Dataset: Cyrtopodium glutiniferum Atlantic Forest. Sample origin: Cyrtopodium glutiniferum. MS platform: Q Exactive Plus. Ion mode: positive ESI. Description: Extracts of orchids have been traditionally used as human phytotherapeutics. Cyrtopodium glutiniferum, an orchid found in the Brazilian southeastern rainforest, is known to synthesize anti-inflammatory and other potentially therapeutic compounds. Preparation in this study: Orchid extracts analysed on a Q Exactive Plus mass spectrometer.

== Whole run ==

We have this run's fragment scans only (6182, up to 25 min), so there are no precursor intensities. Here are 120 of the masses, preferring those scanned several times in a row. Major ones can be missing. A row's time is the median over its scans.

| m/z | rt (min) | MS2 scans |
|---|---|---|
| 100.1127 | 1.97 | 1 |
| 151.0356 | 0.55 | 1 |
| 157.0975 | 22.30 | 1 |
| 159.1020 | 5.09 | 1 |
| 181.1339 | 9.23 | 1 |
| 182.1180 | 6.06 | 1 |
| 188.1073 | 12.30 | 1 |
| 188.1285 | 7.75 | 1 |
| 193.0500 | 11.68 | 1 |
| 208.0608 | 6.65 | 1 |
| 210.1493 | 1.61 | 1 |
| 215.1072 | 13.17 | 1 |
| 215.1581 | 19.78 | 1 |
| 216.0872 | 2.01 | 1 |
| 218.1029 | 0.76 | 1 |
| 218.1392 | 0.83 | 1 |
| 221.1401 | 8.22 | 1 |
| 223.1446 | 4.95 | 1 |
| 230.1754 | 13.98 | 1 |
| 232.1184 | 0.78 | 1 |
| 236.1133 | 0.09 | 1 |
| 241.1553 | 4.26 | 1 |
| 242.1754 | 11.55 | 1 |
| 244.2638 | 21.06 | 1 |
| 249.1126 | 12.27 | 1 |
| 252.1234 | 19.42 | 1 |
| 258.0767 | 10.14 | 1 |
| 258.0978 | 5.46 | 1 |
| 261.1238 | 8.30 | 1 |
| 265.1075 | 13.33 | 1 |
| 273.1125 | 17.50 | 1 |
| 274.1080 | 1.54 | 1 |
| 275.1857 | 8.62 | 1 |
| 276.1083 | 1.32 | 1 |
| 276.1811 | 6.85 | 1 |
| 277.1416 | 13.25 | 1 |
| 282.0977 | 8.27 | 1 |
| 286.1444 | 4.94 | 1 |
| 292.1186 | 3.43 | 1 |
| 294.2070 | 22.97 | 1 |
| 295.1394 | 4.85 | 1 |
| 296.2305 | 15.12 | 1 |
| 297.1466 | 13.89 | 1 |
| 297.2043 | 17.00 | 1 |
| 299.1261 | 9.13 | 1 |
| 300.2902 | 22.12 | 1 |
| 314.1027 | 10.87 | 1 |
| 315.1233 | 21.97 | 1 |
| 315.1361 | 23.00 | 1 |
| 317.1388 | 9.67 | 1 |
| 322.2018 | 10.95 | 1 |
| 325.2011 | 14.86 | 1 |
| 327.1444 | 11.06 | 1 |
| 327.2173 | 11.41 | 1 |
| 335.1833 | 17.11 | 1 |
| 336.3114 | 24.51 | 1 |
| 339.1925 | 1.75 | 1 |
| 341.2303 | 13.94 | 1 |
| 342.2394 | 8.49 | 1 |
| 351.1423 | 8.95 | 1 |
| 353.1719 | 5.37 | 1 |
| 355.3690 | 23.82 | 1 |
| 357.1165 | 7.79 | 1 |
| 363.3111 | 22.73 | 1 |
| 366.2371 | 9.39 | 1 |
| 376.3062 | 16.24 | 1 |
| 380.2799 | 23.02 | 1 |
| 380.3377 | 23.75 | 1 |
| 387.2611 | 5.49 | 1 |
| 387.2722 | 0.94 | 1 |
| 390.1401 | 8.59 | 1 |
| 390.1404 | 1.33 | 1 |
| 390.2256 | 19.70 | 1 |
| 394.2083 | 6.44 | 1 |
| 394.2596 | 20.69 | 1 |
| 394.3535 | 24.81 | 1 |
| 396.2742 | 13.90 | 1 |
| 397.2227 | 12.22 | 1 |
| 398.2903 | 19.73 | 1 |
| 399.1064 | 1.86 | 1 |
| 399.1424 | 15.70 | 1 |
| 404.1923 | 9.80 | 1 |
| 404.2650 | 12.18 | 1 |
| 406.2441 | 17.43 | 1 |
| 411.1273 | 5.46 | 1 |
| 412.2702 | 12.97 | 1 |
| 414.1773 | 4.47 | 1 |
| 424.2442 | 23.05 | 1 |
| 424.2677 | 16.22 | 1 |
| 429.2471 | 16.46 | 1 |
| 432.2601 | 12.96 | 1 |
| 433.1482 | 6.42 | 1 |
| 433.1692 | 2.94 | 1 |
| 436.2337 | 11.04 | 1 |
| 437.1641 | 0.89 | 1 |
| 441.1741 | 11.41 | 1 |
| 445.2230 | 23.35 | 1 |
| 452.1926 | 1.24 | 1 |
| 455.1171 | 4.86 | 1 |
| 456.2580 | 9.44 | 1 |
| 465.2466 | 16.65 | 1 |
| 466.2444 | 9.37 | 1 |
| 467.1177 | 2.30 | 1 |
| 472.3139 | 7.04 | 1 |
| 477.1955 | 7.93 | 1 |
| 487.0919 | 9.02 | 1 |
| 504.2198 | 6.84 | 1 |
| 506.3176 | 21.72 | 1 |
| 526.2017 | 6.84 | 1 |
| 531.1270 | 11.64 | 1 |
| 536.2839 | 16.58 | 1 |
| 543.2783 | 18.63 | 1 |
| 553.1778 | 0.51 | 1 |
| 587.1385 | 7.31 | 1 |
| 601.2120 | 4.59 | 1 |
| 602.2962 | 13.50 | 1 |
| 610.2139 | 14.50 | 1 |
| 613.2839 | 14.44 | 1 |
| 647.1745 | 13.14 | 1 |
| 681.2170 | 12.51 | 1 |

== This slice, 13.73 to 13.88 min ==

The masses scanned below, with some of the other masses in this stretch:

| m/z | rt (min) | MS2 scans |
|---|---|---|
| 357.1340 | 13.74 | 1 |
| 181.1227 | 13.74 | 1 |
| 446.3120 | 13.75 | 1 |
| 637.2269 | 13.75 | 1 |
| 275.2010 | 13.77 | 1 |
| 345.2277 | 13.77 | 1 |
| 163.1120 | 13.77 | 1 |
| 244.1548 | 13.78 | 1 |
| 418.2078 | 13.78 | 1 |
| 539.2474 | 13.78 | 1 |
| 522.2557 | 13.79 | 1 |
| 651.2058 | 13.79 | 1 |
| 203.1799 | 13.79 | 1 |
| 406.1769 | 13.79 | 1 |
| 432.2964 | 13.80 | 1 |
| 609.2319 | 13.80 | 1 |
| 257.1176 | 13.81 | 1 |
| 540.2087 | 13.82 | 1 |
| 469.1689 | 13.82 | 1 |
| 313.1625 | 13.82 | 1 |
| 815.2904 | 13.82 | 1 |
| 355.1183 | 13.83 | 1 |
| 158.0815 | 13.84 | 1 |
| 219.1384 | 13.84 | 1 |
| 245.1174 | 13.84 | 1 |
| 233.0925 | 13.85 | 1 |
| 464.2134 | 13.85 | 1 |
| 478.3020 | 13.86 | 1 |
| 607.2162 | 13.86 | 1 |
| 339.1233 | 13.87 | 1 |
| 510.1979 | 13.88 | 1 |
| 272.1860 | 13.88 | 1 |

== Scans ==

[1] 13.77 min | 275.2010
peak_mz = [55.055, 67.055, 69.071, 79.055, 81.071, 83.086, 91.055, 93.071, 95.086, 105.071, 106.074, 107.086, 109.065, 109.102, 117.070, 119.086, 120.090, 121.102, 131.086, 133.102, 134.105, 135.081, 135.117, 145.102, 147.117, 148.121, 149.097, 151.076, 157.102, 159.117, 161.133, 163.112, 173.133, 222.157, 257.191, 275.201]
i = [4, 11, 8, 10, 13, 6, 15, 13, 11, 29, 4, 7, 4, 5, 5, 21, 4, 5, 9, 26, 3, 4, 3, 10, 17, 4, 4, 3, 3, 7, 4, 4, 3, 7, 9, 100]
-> Ion formula C18H27O2+; adduct and structure open. (p = 1.00). Class: Fatty Acyls.
Peaks:
55.055: C4H7+
67.055: C5H7+
69.071: C5H9+
79.055: C6H7+ (loss of C12H20O2)
81.071: C6H9+ (loss of C12H18O2)
83.086: C6H11+ (loss of C12H16O2)
91.055: C7H7+ (loss of C11H20O2)
93.071: C7H9+ (loss of C11H18O2)
95.086: C7H11+ (loss of C11H16O2)
105.071: C8H9+ (loss of C10H18O2)
107.086: C8H11+ (loss of C10H16O2)
109.065: C7H9O+ (loss of C11H18O)
109.102: C8H13+ (loss of C10H14O2)
117.070: C9H9+ (loss of C9H18O2)
119.086: C9H11+ (loss of C9H16O2)
121.102: C9H13+ (loss of C9H14O2)
131.086: C10H11+ (loss of C8H16O2)
133.102: C10H13+ (loss of C8H14O2)
135.081: C9H11O+ (loss of C9H16O)
135.117: C10H15+ (loss of C8H12O2)
145.102: C11H13+ (loss of C7H14O2)
147.117: C11H15+ (loss of C7H12O2)
149.097: C10H13O+ (loss of C8H14O)
151.076: C9H11O2+ (loss of C9H16)
157.102: C12H13+ (loss of C6H14O2)
159.117: C12H15+ (loss of C6H12O2)
161.133: C12H17+ (loss of C6H10O2)
163.112: C11H15O+ (loss of C7H12O)
173.133: C13H17+ (loss of C5H10O2)
257.191: C18H25O+ (loss of H2O)
275.201: precursor

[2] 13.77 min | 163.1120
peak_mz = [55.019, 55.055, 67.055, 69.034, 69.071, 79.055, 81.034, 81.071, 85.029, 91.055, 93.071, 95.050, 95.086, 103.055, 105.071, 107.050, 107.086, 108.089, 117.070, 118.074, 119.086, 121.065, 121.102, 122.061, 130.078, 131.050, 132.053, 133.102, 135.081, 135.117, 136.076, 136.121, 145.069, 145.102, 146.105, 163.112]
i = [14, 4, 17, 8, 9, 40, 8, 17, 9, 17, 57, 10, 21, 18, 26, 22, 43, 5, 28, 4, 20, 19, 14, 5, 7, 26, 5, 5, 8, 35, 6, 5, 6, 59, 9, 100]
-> Ion formula C11H15O+; adduct and structure open. (p = 1.00).
Peaks:
55.019: C3H3O+ (loss of C8H12)
55.055: C4H7+ (loss of C7H8O)
67.055: C5H7+ (loss of C6H8O)
69.034: C4H5O+ (loss of C7H10)
69.071: C5H9+ (loss of C6H6O)
79.055: C6H7+ (loss of C5H8O)
81.034: C5H5O+ (loss of C6H10)
81.071: C6H9+ (loss of C5H6O)
91.055: C7H7+ (loss of C4H8O)
93.071: C7H9+ (loss of C4H6O)
95.050: C6H7O+ (loss of C5H8)
95.086: C7H11+ (loss of C4H4O)
103.055: C8H7+ (loss of C3H8O)
105.071: C8H9+ (loss of C3H6O)
107.050: C7H7O+ (loss of C4H8)
107.086: C8H11+ (loss of C3H4O)
117.070: C9H9+ (loss of C2H6O)
119.086: C9H11+ (loss of C2H4O)
121.065: C8H9O+ (loss of C3H6)
121.102: C9H13+ (loss of C2H2O)
130.078: C10H10+•
133.102: C10H13+ (loss of CH2O)
135.081: C9H11O+ (loss of C2H4)
135.117: C10H15+ (loss of CO)
145.102: C11H13+ (loss of H2O)
163.112: precursor

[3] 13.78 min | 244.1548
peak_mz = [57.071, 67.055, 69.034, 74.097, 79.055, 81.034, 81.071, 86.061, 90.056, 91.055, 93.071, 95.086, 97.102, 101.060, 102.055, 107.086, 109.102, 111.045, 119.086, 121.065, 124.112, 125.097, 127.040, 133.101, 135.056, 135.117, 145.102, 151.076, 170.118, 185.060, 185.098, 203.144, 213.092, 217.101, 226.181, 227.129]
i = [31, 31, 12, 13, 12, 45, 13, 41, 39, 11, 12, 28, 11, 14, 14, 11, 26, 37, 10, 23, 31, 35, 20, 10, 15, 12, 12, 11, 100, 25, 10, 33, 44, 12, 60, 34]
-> Ion formula C12H22NO4+; adduct and structure open. (p = 1.00).
Peaks:
57.071: C4H9+ (loss of C8H13NO4)
67.055: C5H7+ (loss of C7H15NO4)
69.034: C4H5O+ (loss of C8H17NO3)
74.097: C4H12N+ (loss of C8H10O4)
79.055: C6H7+ (loss of C6H15NO4)
81.034: C5H5O+ (loss of C7H17NO3)
81.071: C6H9+ (loss of C6H13NO4)
86.061: C4H8NO+ (loss of C8H14O3)
90.056: C3H8NO2+ (loss of C9H14O2)
91.055: C7H7+
93.071: C7H9+ (loss of C5H13NO4)
95.086: C7H11+ (loss of C5H11NO4)
97.102: C7H13+ (loss of C5H9NO4)
101.060: C5H9O2+ (loss of C7H13NO2)
102.055: C4H8NO2+ (loss of C8H14O2)
107.086: C8H11+ (loss of C4H11NO4)
109.102: C8H13+ (loss of C4H9NO4)
111.045: C6H7O2+ (loss of C6H15NO2)
119.086: C9H11+
121.065: C8H9O+
124.112: C8H14N+ (loss of C4H8O4)
125.097: C8H13O+ (loss of C4H9NO3)
127.040: C6H7O3+ (loss of C6H15NO)
133.101: C10H13+
135.117: C10H15+ (loss of C2H7NO4)
145.102: C11H13+
151.076: C9H11O2+
170.118: C9H16NO2+ (loss of C3H6O2)
227.129: C12H19O4+ (loss of NH3)

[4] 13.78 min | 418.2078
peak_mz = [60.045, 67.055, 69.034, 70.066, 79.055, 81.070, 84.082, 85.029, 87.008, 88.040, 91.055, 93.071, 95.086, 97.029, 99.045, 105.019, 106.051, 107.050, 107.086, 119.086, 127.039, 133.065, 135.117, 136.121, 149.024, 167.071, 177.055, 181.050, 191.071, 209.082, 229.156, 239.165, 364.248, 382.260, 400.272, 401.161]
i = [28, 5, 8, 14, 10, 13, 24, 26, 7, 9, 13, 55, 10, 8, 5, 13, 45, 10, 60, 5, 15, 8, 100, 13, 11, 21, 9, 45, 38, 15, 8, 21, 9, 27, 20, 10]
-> Best ion formula, uncertain: C19H32NO9+. (p = 0.79).
Peaks:
67.055: C5H7+
69.034: C4H5O+
79.055: C6H7+
81.070: C6H9+
85.029: C4H5O2+
87.008: C3H3O3+
91.055: C7H7+
93.071: C7H9+
95.086: C7H11+
97.029: C5H5O2+
99.045: C5H7O2+
105.019: C3H5O4+
107.050: C7H7O+
107.086: C8H11+
119.086: C9H11+
127.039: C6H7O3+
133.065: C9H9O+
135.117: C10H15+
149.024: C8H5O3+
167.071: C9H11O3+
177.055: C10H9O3+
181.050: C9H9O4+
191.071: C11H11O3+
209.082: C11H13O4+
239.165: C14H23O3+ (loss of C5H9NO6)

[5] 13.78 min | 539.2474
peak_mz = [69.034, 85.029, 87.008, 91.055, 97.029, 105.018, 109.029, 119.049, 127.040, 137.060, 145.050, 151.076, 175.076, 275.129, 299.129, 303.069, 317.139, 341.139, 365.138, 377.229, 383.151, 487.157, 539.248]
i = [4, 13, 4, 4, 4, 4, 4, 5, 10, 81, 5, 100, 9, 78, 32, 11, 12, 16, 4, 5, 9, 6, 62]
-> By mass alone: 127.040 C6H7O3+, 85.029 C4H5O2+.

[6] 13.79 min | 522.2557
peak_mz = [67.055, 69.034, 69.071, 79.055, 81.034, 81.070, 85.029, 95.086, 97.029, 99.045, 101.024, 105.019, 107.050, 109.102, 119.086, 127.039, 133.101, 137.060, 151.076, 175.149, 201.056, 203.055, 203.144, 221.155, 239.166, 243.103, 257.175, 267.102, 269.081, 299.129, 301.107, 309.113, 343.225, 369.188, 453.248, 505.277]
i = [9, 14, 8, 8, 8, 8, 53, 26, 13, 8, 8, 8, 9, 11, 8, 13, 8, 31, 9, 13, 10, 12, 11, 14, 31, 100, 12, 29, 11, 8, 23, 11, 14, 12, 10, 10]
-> Likely formula C23H36O12 ([M+NH4]+, ion C23H40NO12+). (p = 0.82).
Peaks:
67.055: C5H7+
69.034: C4H5O+
69.071: C5H9+
79.055: C6H7+
81.034: C5H5O+
81.070: C6H9+
85.029: C4H5O2+
95.086: C7H11+
97.029: C5H5O2+
99.045: C5H7O2+
101.024: C4H5O3+
105.019: C3H5O4+
107.050: C7H7O+
109.102: C8H13+
119.086: C9H11+
127.039: C6H7O3+
133.101: C10H13+
137.060: C8H9O2+
151.076: C9H11O2+
175.149: C13H19+
201.056: C12H9O3+
203.144: C14H19O+
221.155: C14H21O2+
239.166: C14H23O3+
243.103: C15H15O3+

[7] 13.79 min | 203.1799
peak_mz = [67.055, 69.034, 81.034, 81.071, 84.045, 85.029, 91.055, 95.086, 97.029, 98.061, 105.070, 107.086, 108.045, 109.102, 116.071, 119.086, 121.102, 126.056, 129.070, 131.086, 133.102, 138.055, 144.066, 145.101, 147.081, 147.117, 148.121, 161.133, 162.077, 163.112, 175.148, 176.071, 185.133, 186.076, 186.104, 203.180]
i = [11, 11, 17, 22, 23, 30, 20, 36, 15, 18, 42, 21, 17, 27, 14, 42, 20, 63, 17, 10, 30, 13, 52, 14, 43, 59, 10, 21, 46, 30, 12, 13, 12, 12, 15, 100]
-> Ion formula C15H23+; adduct and structure open.

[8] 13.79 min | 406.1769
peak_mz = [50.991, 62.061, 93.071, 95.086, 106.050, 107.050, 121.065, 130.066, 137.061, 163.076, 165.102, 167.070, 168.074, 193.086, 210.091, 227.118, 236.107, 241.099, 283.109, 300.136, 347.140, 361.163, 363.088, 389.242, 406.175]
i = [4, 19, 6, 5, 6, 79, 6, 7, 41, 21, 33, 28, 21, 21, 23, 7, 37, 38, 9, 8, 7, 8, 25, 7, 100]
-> By mass alone: 137.061 C8H9O2+, 130.066 C9H8N+, 121.065 C8H9O+, 107.050 C7H7O+, 95.086 C7H11+, 93.071 C7H9+, 62.061 C2H8NO+.

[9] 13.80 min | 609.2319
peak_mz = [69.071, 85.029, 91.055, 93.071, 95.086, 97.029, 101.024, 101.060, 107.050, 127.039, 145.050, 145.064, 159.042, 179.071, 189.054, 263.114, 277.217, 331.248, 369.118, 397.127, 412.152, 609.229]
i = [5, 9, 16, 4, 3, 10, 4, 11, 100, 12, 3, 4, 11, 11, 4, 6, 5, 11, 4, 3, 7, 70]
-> By mass alone: 127.039 C6H7O3+, 107.050 C7H7O+, 101.060 C5H9O2+, 97.029 C5H5O2+, 91.055 C7H7+, 85.029 C4H5O2+.

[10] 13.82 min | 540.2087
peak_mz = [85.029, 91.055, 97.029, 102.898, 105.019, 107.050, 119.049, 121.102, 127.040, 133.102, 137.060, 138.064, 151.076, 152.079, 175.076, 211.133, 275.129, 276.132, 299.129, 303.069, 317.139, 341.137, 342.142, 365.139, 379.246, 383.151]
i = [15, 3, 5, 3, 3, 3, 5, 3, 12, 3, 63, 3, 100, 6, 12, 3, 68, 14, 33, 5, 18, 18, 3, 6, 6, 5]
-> Likely formula C25H30O12 ([M+NH4]+, ion C25H34NO12+). (p = 0.99). Class: Stilbenes.
Peaks:
85.029: C4H5O2+
97.029: C5H5O2+
119.049: C8H7O+
127.040: C6H7O3+
137.060: C8H9O2+
151.076: C9H11O2+
175.076: C11H11O2+
275.129: C16H19O4+
299.129: C18H19O4+
365.139: C22H21O5+
383.151: C22H23O6+

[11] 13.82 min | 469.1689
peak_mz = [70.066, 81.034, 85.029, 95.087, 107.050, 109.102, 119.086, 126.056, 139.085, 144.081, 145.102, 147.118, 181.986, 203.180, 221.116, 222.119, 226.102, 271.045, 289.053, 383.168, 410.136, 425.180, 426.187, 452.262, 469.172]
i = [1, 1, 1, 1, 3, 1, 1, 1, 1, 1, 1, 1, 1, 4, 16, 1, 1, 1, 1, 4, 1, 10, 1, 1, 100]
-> Likely formula C20H30O11 ([M+Na]+, ion C20H30NaO11+). (p = 0.95).
Peaks:
81.034: C5H5O+
85.029: C4H5O2+
95.087: C7H11+
107.050: C7H7O+
109.102: C8H13+
119.086: C9H11+
145.102: C11H13+
147.118: C11H15+
203.180: C15H23+
221.116: C11H18NaO3+
271.045: C9H12NaO8+ (loss of C11H18O3)
425.180: C19H30NaO9+ (loss of CO2)
469.172: precursor

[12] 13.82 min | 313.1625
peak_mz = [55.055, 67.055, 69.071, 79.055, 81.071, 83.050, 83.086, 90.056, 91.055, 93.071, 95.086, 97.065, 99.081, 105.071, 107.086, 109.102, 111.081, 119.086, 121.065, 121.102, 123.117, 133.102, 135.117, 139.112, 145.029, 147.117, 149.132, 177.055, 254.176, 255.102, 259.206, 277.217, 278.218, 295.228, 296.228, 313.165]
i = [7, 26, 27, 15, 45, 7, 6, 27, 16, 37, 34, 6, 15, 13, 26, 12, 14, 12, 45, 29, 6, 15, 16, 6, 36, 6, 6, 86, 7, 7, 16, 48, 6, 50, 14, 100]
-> Best ion formula, uncertain: C14H26NaO6+. (p = 0.59).
Peaks:
55.055: C4H7+
67.055: C5H7+
69.071: C5H9+
79.055: C6H7+
81.071: C6H9+
83.050: C5H7O+
83.086: C6H11+
91.055: C7H7+
93.071: C7H9+
95.086: C7H11+
97.065: C6H9O+
99.081: C6H11O+
105.071: C8H9+
107.086: C8H11+
109.102: C8H13+
111.081: C7H11O+
119.086: C9H11+
121.065: C8H9O+
121.102: C9H13+
123.117: C9H15+ (loss of C5H11NaO6)
133.102: C10H13+
135.117: C10H15+
139.112: C9H15O+ (loss of C5H11NaO5)
147.117: C11H15+
149.132: C11H17+
313.165: precursor

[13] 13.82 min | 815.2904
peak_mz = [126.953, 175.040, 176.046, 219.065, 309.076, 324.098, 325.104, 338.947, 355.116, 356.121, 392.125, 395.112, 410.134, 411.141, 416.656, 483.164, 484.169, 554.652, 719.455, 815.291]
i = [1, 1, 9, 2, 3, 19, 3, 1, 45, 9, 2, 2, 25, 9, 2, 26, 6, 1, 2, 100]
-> Best ion formula, uncertain: C42H48NaO15+. (p = 0.54).
Peaks:
176.046: C8H9NaO3+•
309.076: C16H14NaO5+
324.098: C17H17NaO5+•
395.112: C20H20NaO7+
410.134: C21H23NaO7+•
483.164: C24H28NaO9+
815.291: precursor

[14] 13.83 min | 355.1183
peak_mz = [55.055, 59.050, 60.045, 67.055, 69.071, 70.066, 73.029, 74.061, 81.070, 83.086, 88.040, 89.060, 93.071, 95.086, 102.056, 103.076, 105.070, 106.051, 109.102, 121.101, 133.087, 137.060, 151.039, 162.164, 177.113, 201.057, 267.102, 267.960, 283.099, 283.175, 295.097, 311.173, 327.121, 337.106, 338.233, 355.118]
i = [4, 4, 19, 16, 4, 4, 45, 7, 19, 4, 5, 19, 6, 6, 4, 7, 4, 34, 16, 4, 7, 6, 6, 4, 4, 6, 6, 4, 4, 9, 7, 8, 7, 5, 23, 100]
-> Best ion formula, uncertain: C20H19O6+. The call may need more than this one scan. (p = 0.58).
Peaks:
55.055: C4H7+
59.050: C3H7O+
67.055: C5H7+
69.071: C5H9+
73.029: C3H5O2+
81.070: C6H9+
83.086: C6H11+
89.060: C4H9O2+
93.071: C7H9+
95.086: C7H11+
103.076: C5H11O2+
105.070: C8H9+
109.102: C8H13+
121.101: C9H13+
137.060: C8H9O2+
151.039: C8H7O3+
201.057: C12H9O3+ (loss of C8H10O3)
267.102: C17H15O3+ (loss of C3H4O3)
283.099: C17H15O4+ (loss of C3H4O2)
295.097: C18H15O4+ (loss of C2H4O2)
355.118: precursor

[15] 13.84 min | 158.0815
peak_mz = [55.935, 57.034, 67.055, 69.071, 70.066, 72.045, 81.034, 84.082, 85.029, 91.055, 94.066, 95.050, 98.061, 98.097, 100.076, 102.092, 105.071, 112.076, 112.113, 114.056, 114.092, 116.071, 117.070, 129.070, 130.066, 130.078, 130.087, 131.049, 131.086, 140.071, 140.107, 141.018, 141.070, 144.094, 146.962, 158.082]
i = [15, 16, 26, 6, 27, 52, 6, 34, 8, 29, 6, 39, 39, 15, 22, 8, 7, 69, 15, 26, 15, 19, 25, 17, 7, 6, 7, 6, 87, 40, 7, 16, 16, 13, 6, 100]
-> Likely formula C7H11NO3 ([M+H]+, ion C7H12NO3+). (p = 0.75).
Peaks:
57.034: C3H5O+ (loss of C4H7NO2)
67.055: C5H7+ (loss of C2H5NO3)
69.071: C5H9+ (loss of C2H3NO3)
70.066: C4H8N+ (loss of C3H4O3)
72.045: C3H6NO+ (loss of C4H6O2)
81.034: C5H5O+ (loss of C2H7NO2)
84.082: C5H10N+ (loss of C2H2O3)
85.029: C4H5O2+ (loss of C3H7NO)
94.066: C6H8N+ (loss of CH2O2 + H2O)
95.050: C6H7O+ (loss of CH5NO2)
98.061: C5H8NO+ (loss of C2H4O2)
100.076: C5H10NO+ (loss of C2H2O2)
102.092: C5H12NO+ (loss of C2O2)
112.076: C6H10NO+ (loss of CH2O2)
114.056: C5H8NO2+ (loss of C2H4O)
114.092: C6H12NO+ (loss of CO2)
116.071: C5H10NO2+ (loss of C2H2O)
130.087: C6H12NO2+ (loss of CO)
140.071: C7H10NO2+ (loss of H2O)
158.082: precursor

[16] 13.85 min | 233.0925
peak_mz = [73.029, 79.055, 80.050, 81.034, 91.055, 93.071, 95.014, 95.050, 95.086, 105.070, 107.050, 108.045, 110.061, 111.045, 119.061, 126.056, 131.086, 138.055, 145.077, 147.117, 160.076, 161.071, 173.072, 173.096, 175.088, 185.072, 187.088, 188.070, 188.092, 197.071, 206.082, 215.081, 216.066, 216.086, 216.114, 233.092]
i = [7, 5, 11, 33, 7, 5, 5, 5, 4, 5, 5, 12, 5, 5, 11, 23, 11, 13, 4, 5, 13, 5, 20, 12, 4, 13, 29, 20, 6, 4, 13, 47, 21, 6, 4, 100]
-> Ion formula C12H13N2O3+; adduct and structure open. (p = 0.98).
Peaks:
73.029: C3H5O2+ (loss of C9H8N2O)
79.055: C6H7+ (loss of C6H6N2O3)
80.050: C5H6N+ (loss of C7H7NO3)
81.034: C5H5O+ (loss of C7H8N2O2)
91.055: C7H7+ (loss of C5H6N2O3)
93.071: C7H9+ (loss of C5H4N2O3)
95.014: C5H3O2+ (loss of C7H10N2O)
95.050: C6H7O+ (loss of C6H6N2O2)
105.070: C8H9+ (loss of C4H4N2O3)
107.050: C7H7O+ (loss of C5H6N2O2)
108.045: C6H6NO+ (loss of C6H7NO2)
110.061: C6H8NO+ (loss of C6H5NO2)
111.045: C6H7O2+ (loss of C6H6N2O)
119.061: C7H7N2+ (loss of C5H6O3)
126.056: C6H8NO2+ (loss of C6H5NO)
131.086: C10H11+ (loss of C2H2N2O3)
138.055: C7H8NO2+ (loss of C5H5NO)
145.077: C9H9N2+ (loss of C3H4O3)
160.076: C10H10NO+ (loss of C2H3NO2)
161.071: C9H9N2O+ (loss of C3H4O2)
173.072: C10H9N2O+ (loss of C2H4O2)
175.088: C10H11N2O+ (loss of C2H2O2)
185.072: C11H9N2O+ (loss of CH4O2)
187.088: C11H11N2O+ (loss of CH2O2)
197.071: C12H9N2O+ (loss of 2 H2O)
206.082: C11H12NO3+ (loss of HCN)
233.092: precursor

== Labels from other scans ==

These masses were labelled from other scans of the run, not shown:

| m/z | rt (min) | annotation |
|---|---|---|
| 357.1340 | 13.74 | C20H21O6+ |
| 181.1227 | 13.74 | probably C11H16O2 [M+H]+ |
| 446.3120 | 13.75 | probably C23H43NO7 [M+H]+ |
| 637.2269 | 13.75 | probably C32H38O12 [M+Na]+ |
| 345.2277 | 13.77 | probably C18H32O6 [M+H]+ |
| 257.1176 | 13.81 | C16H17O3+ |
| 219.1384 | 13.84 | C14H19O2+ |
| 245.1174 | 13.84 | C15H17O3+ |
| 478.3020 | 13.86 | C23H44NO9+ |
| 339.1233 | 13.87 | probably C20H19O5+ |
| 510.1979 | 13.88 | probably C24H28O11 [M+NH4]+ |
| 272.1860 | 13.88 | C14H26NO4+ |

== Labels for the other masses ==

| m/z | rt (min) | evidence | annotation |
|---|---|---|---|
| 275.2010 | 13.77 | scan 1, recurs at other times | C18H27O2+ (perhaps background, or a peak's tail) |
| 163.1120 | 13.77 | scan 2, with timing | probably [M+H-H2O]+ of the molecule that gives 181.1227 (C11H16O2) |
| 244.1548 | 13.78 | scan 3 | C12H22NO4+ |
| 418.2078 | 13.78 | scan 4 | tentatively C19H32NO9+ |
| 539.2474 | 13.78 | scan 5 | unassigned |
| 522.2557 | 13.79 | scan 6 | probably C23H36O12 [M+NH4]+ |
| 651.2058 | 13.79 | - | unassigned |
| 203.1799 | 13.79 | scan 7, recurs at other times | probably C15H23+ (perhaps background, or a peak's tail) |
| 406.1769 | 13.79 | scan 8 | unassigned |
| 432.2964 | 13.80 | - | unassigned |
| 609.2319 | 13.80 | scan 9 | unassigned |
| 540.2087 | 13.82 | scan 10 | probably C25H30O12 [M+NH4]+ |
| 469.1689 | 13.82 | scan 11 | probably C20H30O11 [M+Na]+ |
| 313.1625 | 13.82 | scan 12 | tentatively C14H26NaO6+ |
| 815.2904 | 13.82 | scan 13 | tentatively C42H48NaO15+ |
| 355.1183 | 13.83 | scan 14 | tentatively C20H19O6+ |
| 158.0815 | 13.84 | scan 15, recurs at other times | probably C7H11NO3 [M+H]+ (perhaps background, or a peak's tail) |
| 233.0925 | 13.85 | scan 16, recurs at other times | C12H13N2O3+ (perhaps background, or a peak's tail) |
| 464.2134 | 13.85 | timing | probably [M+NH4]+ of the molecule that gives 469.1689 (C20H30O11) |
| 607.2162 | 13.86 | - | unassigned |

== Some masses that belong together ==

- At 13.74 min, 2 masses probably come from one molecule, C11H16O2: 181.1227 [M+H]+ and 163.1120 [M+H-H2O]+.
- At 13.82 min, 2 masses probably come from one molecule, C20H30O11: 469.1689 [M+Na]+ and 464.2134 [M+NH4]+.